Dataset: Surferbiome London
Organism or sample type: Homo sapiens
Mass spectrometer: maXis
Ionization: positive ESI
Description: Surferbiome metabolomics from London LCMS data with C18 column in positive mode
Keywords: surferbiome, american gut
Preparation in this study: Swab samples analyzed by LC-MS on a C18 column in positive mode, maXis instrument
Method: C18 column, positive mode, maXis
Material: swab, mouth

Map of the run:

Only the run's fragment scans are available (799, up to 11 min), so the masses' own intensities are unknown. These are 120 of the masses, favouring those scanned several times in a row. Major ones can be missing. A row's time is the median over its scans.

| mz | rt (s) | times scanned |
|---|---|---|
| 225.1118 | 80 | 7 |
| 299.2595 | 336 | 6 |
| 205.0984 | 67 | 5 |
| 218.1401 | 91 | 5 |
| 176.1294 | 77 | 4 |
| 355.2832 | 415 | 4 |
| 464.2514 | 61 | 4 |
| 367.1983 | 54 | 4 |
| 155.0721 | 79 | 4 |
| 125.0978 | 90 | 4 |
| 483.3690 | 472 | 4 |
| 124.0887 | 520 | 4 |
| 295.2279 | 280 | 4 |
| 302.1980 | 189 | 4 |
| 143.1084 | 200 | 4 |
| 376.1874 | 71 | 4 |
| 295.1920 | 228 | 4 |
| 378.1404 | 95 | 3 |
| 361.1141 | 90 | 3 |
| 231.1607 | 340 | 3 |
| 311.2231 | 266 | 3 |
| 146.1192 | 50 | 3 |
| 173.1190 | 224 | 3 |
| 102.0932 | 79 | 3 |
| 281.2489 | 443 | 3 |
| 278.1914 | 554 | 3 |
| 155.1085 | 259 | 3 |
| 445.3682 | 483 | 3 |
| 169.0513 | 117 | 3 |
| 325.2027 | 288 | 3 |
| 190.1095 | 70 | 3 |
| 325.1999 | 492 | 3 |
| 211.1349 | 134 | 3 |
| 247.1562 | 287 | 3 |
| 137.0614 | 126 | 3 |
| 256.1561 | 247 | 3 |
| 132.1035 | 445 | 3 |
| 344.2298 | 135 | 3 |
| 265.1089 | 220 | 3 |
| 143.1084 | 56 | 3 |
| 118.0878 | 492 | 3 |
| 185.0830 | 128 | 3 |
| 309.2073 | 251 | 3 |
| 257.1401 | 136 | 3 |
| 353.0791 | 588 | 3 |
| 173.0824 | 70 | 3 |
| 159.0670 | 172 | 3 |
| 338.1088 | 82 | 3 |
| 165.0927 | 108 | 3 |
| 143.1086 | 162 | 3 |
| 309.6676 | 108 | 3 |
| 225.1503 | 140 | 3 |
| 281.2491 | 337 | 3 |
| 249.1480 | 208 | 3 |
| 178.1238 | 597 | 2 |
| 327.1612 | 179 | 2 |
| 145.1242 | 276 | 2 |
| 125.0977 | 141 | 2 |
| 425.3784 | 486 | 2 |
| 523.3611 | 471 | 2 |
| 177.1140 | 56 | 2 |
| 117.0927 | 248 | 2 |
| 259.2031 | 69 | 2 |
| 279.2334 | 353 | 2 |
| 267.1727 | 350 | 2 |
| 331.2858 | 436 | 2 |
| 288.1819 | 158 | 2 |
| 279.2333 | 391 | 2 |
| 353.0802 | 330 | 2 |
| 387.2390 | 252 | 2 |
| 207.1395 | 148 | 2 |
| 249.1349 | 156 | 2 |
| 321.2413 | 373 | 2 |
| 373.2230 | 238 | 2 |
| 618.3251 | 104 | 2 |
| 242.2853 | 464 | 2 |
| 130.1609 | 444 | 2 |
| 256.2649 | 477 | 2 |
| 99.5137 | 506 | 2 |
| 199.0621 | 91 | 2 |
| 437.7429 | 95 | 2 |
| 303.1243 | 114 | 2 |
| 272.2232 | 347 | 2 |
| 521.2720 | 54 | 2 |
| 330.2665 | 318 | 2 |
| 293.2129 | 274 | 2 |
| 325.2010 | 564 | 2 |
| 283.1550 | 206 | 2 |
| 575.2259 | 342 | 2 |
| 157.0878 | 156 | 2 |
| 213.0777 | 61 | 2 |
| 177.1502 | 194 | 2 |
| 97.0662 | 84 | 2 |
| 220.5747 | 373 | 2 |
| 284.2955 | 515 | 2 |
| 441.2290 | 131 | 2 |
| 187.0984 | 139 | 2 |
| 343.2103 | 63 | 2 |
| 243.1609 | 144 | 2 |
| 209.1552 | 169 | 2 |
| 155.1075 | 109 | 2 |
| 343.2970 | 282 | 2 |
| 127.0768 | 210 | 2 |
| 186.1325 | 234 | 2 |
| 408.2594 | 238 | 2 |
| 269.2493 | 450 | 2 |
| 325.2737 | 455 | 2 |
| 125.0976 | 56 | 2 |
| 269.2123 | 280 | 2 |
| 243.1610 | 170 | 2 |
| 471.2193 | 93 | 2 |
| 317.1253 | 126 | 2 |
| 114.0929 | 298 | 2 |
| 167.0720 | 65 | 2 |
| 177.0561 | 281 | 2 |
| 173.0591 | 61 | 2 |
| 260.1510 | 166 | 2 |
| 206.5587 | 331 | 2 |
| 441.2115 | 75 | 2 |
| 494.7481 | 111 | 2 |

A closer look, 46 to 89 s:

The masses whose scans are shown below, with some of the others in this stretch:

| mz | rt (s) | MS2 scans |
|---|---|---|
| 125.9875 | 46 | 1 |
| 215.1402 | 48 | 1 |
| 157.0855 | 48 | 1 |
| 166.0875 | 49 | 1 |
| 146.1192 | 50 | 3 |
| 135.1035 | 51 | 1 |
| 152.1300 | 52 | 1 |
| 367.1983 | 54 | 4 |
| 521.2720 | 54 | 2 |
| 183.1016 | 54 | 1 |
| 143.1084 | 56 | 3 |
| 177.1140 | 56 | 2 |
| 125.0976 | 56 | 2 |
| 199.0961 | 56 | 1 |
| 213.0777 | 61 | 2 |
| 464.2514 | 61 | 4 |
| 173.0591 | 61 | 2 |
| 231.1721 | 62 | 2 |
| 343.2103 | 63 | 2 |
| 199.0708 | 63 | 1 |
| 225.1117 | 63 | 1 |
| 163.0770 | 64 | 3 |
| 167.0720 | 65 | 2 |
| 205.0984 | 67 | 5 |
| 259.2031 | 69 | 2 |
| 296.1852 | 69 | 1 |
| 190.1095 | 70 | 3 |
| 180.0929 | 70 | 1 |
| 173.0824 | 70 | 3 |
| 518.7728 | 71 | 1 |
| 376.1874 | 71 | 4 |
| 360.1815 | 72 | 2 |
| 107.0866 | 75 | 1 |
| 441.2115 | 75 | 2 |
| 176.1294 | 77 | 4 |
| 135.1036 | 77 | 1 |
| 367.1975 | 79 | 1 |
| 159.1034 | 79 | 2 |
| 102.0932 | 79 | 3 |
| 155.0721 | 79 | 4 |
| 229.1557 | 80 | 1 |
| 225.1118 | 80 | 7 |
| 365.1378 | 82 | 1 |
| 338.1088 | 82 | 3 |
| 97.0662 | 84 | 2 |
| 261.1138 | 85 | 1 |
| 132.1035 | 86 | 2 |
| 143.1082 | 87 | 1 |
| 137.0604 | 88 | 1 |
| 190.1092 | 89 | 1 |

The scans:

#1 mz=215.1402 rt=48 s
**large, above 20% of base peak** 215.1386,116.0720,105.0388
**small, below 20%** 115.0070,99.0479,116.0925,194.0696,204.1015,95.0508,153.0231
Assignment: Tentative composition C10H19N2O3+. This spectrum alone may not be enough to confirm it. Much of the strong signal is not assigned to this ion.

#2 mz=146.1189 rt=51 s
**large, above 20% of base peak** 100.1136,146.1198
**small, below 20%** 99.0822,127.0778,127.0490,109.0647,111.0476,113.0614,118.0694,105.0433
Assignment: Losses from the precursor: CH2O2 to 100.1136.

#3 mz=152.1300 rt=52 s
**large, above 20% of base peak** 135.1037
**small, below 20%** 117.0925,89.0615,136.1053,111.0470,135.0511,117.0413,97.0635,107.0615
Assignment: Losses from the precursor: NH3 to 135.1037, H2O + NH3 to 117.0925.

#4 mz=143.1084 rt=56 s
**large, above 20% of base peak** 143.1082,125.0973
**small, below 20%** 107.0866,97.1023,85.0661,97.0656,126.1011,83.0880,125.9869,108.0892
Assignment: Losses from the precursor: H2O to 125.0973, 2 H2O to 107.0866, CH2O2 to 97.1023, C2H6O to 97.0656.

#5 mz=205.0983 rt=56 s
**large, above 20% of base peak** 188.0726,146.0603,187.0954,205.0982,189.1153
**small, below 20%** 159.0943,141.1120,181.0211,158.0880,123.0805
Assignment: Likely formula C11H12N2O2 ([M+H]+, ion C11H13N2O2+).

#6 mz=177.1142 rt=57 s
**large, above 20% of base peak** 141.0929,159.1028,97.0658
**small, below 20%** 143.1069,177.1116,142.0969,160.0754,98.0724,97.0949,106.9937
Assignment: Losses from the precursor: H2O to 159.1028, 2 H2O to 141.0929. Fragments with one fitting formula: 143.1069 C8H15O2+.

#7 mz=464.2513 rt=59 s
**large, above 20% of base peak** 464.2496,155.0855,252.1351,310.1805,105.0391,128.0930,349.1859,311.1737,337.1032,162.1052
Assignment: Tentative composition C22H34N5O6+. This spectrum alone may not be enough to confirm it. Confidence 0.66.
Annotated peaks:
m/z 155.0855 C12H11+
m/z 310.1805 C20H24NO2+ (C2H10N4O4 lost)
m/z 311.1737 C19H23N2O2+ (C3H11N3O4 lost)
m/z 349.1859 C17H25N4O4+ (C5H9NO2 lost)
m/z 464.2496 C22H34N5O6+ (precursor)
Structure candidates for C22H33N5O6 [M+H]+, most likely first:
NCC(=O)N1CCCC1C(=O)N1CCCC1C(=O)N1CCCC1C(=O)N1CCCC1C(=O)O: 48%
other: 52%

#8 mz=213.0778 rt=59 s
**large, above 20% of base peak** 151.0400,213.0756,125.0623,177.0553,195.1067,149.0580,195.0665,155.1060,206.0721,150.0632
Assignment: Losses from the precursor: H2O to 195.0665, 2 H2O to 177.0553.

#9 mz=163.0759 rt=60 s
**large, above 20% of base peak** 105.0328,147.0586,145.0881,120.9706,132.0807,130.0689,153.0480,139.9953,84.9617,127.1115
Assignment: Unassigned.

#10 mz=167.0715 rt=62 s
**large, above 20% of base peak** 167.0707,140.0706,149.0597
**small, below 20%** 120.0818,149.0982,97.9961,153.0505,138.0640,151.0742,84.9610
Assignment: Losses from the precursor: H2O to 149.0597.

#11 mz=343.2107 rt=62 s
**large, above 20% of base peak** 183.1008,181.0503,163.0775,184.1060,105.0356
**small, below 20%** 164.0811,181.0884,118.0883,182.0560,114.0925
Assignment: Tentative composition C16H32NaO6+. This scan alone may not settle the call.

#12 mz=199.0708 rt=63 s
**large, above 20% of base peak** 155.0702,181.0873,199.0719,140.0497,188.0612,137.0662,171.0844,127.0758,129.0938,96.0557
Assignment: Fragments with one fitting formula: 155.0702 C8H11O3+, 127.0758 C7H11O2+.

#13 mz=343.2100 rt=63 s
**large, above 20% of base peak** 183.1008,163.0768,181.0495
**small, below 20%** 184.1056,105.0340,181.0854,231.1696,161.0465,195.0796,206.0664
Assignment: Tentative composition C16H32NaO6+.

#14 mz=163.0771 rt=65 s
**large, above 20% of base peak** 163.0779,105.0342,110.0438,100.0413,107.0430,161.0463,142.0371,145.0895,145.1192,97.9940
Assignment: Unassigned.

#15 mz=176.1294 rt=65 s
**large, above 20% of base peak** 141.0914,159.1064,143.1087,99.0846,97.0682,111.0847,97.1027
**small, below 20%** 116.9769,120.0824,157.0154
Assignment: Tentative composition C8H18NO3+. This scan alone may not settle the call. Much of the strong signal is not assigned to this ion.

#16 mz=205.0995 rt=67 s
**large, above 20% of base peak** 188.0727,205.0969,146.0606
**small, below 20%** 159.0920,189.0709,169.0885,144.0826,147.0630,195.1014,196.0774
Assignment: Losses from the precursor: NH3 to 188.0727. Tentative formulas, best first: C8H17N2O2S+ 0.35.

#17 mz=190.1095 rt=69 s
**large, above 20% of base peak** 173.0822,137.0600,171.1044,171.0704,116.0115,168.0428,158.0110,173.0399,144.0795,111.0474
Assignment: Losses from the precursor: NH3 to 173.0822. Fragments with one fitting formula: 144.0795 C10H10N+.

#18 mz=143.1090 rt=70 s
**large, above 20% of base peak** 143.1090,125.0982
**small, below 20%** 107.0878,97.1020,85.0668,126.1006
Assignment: Losses from the precursor: H2O to 125.0982, 2 H2O to 107.0878, CH2O2 to 97.1020.

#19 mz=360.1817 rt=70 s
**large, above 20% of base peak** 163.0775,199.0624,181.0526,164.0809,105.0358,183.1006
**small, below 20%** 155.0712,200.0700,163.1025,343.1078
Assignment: Tentative composition C20H26NO5+. Much of the strong signal is not assigned to this ion.

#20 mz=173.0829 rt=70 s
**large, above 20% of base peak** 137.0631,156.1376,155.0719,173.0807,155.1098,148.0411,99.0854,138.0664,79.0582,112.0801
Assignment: Losses from the precursor: H2O to 155.0719.

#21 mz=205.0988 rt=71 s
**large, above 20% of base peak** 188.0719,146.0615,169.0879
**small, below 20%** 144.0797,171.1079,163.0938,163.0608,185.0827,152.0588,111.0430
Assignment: Ion formula C11H13N2O2+; adduct and structure open. This scan alone may not settle the call.

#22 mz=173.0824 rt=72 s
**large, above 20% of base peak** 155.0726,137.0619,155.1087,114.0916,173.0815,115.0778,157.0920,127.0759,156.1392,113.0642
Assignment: Losses from the precursor: CH2O2 to 127.0759.

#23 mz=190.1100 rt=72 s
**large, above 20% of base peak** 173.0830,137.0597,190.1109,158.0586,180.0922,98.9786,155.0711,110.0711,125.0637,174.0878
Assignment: Losses from the precursor: NH3 to 173.0830, H2O + NH3 to 155.0711.

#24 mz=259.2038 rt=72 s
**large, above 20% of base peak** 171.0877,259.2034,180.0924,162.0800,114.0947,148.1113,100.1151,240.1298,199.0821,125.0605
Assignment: No annotation.

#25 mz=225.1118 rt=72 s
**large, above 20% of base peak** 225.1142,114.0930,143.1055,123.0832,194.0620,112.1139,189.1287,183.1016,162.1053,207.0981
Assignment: Unknown.

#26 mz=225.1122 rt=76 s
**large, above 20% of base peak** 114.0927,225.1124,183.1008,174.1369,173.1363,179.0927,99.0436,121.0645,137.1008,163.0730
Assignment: Tentative composition C12H17O4+. This scan alone may not settle the call. Much of the strong signal is not assigned to this ion.

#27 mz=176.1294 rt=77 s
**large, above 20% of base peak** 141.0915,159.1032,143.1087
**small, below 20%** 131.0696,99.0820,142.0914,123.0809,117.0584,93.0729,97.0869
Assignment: Tentative composition C8H18NO3+. This scan alone may not settle the call.

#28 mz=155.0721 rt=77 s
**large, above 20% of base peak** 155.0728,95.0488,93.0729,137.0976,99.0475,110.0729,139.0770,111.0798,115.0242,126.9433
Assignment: Unknown.

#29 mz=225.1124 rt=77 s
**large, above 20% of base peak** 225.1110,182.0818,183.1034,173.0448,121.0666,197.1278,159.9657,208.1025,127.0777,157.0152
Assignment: Tentative composition C12H17O4+. This scan alone may not settle the call. Much of the strong signal is not assigned to this ion.

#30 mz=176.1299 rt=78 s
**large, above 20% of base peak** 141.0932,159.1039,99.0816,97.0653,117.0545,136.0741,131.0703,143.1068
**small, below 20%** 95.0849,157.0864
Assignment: Losses from the precursor: C2H7N to 131.0703. Fragments with one fitting formula: 143.1068 C8H15O2+, 131.0703 C6H11O3+, 117.0545 C5H9O3+.

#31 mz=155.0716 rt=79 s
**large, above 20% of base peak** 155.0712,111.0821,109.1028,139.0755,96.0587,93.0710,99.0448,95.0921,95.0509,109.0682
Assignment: Losses from the precursor: CO2 to 111.0821, C2H4O2 to 95.0509. Fragments with one fitting formula: 139.0755 C8H11O2+.

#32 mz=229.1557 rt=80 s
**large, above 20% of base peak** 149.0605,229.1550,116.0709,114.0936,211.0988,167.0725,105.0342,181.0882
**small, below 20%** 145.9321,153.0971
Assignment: Tentative composition C11H21N2O3+. This spectrum alone may not be enough to confirm it. Much of the strong signal is not assigned to this ion.

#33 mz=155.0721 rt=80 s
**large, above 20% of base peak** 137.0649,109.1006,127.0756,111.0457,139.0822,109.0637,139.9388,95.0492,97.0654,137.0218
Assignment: Losses from the precursor: CO to 127.0756, C2H4O2 to 95.0492. Fragments with one fitting formula: 127.0756 C7H11O2+, 95.0492 C6H7O+.

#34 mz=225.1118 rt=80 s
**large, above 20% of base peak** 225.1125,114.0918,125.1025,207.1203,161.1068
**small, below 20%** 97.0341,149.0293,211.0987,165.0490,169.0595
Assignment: Tentative composition C12H17O4+. This scan alone may not settle the call. Much of the strong signal is not assigned to this ion.

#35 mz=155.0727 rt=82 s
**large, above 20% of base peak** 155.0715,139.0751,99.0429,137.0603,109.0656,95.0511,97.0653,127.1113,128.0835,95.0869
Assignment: Losses from the precursor: H2O to 137.0603, CH2O2 to 109.0656, C2H4O2 to 95.0511. Fragments with one fitting formula: 97.0653 C6H9O+.

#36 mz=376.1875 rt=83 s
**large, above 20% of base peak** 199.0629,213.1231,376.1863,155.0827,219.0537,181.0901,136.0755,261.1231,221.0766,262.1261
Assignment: Fragments with one fitting formula: 136.0755 C8H10NO+. Commonly read as 136.0755 (tyrosine immonium), though other structures fit.

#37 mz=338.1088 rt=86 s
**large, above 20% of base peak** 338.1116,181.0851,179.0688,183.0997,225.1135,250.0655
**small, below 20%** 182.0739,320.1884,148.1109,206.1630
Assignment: Fragments with one fitting formula: 148.1109 C10H14N+.

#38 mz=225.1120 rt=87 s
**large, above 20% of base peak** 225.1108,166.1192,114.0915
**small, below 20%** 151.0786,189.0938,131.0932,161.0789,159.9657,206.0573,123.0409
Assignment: Tentative composition C12H17O4+. This scan alone may not settle the call. Much of the strong signal is not assigned to this ion.

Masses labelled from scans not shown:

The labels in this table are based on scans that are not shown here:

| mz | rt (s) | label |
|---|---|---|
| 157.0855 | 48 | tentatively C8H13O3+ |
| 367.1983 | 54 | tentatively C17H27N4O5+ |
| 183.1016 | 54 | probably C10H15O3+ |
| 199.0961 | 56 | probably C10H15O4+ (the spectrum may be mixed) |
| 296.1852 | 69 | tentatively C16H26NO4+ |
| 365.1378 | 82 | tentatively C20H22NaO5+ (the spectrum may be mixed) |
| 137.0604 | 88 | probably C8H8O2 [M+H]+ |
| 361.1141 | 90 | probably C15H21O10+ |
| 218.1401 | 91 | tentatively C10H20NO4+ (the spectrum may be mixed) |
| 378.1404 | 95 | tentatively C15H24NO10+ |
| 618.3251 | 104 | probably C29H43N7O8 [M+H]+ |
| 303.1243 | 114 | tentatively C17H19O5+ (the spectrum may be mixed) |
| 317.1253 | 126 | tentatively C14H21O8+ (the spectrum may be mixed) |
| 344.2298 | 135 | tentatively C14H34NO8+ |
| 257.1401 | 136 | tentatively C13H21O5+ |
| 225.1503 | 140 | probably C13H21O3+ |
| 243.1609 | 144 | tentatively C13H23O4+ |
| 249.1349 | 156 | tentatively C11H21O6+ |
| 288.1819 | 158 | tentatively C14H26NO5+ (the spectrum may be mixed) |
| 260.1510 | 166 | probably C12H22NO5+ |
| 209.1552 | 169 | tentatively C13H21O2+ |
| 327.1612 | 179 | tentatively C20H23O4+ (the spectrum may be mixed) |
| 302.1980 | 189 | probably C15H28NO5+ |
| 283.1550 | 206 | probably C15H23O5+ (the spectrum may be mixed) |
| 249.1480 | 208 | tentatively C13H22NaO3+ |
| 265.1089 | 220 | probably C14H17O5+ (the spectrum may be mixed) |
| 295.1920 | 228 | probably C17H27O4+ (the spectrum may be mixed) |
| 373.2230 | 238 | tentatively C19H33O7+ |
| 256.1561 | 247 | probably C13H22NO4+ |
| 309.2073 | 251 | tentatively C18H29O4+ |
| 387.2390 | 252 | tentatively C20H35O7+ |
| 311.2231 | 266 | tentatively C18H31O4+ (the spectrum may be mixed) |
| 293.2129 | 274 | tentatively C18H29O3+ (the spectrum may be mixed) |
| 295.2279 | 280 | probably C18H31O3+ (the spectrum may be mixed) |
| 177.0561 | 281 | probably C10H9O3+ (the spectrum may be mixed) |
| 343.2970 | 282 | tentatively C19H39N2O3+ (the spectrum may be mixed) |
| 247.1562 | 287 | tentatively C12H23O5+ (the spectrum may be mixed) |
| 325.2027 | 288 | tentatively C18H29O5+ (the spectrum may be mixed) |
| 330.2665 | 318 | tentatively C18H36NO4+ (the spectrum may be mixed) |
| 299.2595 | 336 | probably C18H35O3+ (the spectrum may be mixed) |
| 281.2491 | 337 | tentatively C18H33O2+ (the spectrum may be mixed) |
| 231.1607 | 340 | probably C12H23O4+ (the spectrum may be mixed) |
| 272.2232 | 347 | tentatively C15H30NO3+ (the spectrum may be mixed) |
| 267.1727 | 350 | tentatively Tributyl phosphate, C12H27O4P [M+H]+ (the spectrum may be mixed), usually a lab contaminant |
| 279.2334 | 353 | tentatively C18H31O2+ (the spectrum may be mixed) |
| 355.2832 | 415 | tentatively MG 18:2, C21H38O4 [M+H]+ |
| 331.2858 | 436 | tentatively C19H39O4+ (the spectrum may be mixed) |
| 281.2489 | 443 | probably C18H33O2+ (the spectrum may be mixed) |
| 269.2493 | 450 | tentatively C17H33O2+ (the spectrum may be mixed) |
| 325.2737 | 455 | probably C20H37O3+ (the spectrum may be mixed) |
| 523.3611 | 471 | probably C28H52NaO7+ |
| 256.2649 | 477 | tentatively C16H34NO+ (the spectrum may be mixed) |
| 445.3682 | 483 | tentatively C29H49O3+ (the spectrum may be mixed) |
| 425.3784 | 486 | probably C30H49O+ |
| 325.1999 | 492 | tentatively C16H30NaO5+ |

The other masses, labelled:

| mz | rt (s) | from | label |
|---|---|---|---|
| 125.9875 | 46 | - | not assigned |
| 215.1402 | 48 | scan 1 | tentatively C10H19N2O3+ (the spectrum may be mixed) |
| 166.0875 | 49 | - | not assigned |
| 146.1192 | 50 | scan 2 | not assigned |
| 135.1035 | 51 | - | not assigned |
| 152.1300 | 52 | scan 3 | not assigned |
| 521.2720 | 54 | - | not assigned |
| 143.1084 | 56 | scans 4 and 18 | not assigned |
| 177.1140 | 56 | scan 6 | not assigned |
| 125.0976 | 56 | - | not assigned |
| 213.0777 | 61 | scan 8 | not assigned |
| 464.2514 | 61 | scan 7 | tentatively C22H34N5O6+ |
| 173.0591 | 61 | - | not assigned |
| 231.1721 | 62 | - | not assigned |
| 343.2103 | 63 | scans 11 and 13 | tentatively C16H32NaO6+ |
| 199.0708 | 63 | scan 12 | not assigned |
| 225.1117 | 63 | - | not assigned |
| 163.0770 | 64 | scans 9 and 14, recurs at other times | not assigned (perhaps background, or a peak's tail) |
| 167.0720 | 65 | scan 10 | not assigned |
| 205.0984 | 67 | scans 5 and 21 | probably C11H12N2O2 [M+H]+ |
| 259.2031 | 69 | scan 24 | not assigned |
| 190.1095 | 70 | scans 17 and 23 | not assigned |
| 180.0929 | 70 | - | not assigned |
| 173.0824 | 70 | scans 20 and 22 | not assigned |
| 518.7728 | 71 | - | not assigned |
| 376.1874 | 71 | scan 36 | not assigned |
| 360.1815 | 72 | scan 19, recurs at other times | tentatively C20H26NO5+ (the spectrum may be mixed) (perhaps background, or a peak's tail) |
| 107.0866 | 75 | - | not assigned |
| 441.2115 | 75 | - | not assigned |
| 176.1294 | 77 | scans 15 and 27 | tentatively C8H18NO3+ (the spectrum may be mixed) |
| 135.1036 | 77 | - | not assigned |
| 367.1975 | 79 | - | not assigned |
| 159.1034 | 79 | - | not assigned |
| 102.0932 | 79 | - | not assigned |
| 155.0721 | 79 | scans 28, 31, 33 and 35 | not assigned |
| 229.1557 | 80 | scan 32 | tentatively C11H21N2O3+ (the spectrum may be mixed) |
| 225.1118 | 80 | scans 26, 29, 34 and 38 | tentatively C12H17O4+ (the spectrum may be mixed) |
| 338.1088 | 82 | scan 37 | not assigned |
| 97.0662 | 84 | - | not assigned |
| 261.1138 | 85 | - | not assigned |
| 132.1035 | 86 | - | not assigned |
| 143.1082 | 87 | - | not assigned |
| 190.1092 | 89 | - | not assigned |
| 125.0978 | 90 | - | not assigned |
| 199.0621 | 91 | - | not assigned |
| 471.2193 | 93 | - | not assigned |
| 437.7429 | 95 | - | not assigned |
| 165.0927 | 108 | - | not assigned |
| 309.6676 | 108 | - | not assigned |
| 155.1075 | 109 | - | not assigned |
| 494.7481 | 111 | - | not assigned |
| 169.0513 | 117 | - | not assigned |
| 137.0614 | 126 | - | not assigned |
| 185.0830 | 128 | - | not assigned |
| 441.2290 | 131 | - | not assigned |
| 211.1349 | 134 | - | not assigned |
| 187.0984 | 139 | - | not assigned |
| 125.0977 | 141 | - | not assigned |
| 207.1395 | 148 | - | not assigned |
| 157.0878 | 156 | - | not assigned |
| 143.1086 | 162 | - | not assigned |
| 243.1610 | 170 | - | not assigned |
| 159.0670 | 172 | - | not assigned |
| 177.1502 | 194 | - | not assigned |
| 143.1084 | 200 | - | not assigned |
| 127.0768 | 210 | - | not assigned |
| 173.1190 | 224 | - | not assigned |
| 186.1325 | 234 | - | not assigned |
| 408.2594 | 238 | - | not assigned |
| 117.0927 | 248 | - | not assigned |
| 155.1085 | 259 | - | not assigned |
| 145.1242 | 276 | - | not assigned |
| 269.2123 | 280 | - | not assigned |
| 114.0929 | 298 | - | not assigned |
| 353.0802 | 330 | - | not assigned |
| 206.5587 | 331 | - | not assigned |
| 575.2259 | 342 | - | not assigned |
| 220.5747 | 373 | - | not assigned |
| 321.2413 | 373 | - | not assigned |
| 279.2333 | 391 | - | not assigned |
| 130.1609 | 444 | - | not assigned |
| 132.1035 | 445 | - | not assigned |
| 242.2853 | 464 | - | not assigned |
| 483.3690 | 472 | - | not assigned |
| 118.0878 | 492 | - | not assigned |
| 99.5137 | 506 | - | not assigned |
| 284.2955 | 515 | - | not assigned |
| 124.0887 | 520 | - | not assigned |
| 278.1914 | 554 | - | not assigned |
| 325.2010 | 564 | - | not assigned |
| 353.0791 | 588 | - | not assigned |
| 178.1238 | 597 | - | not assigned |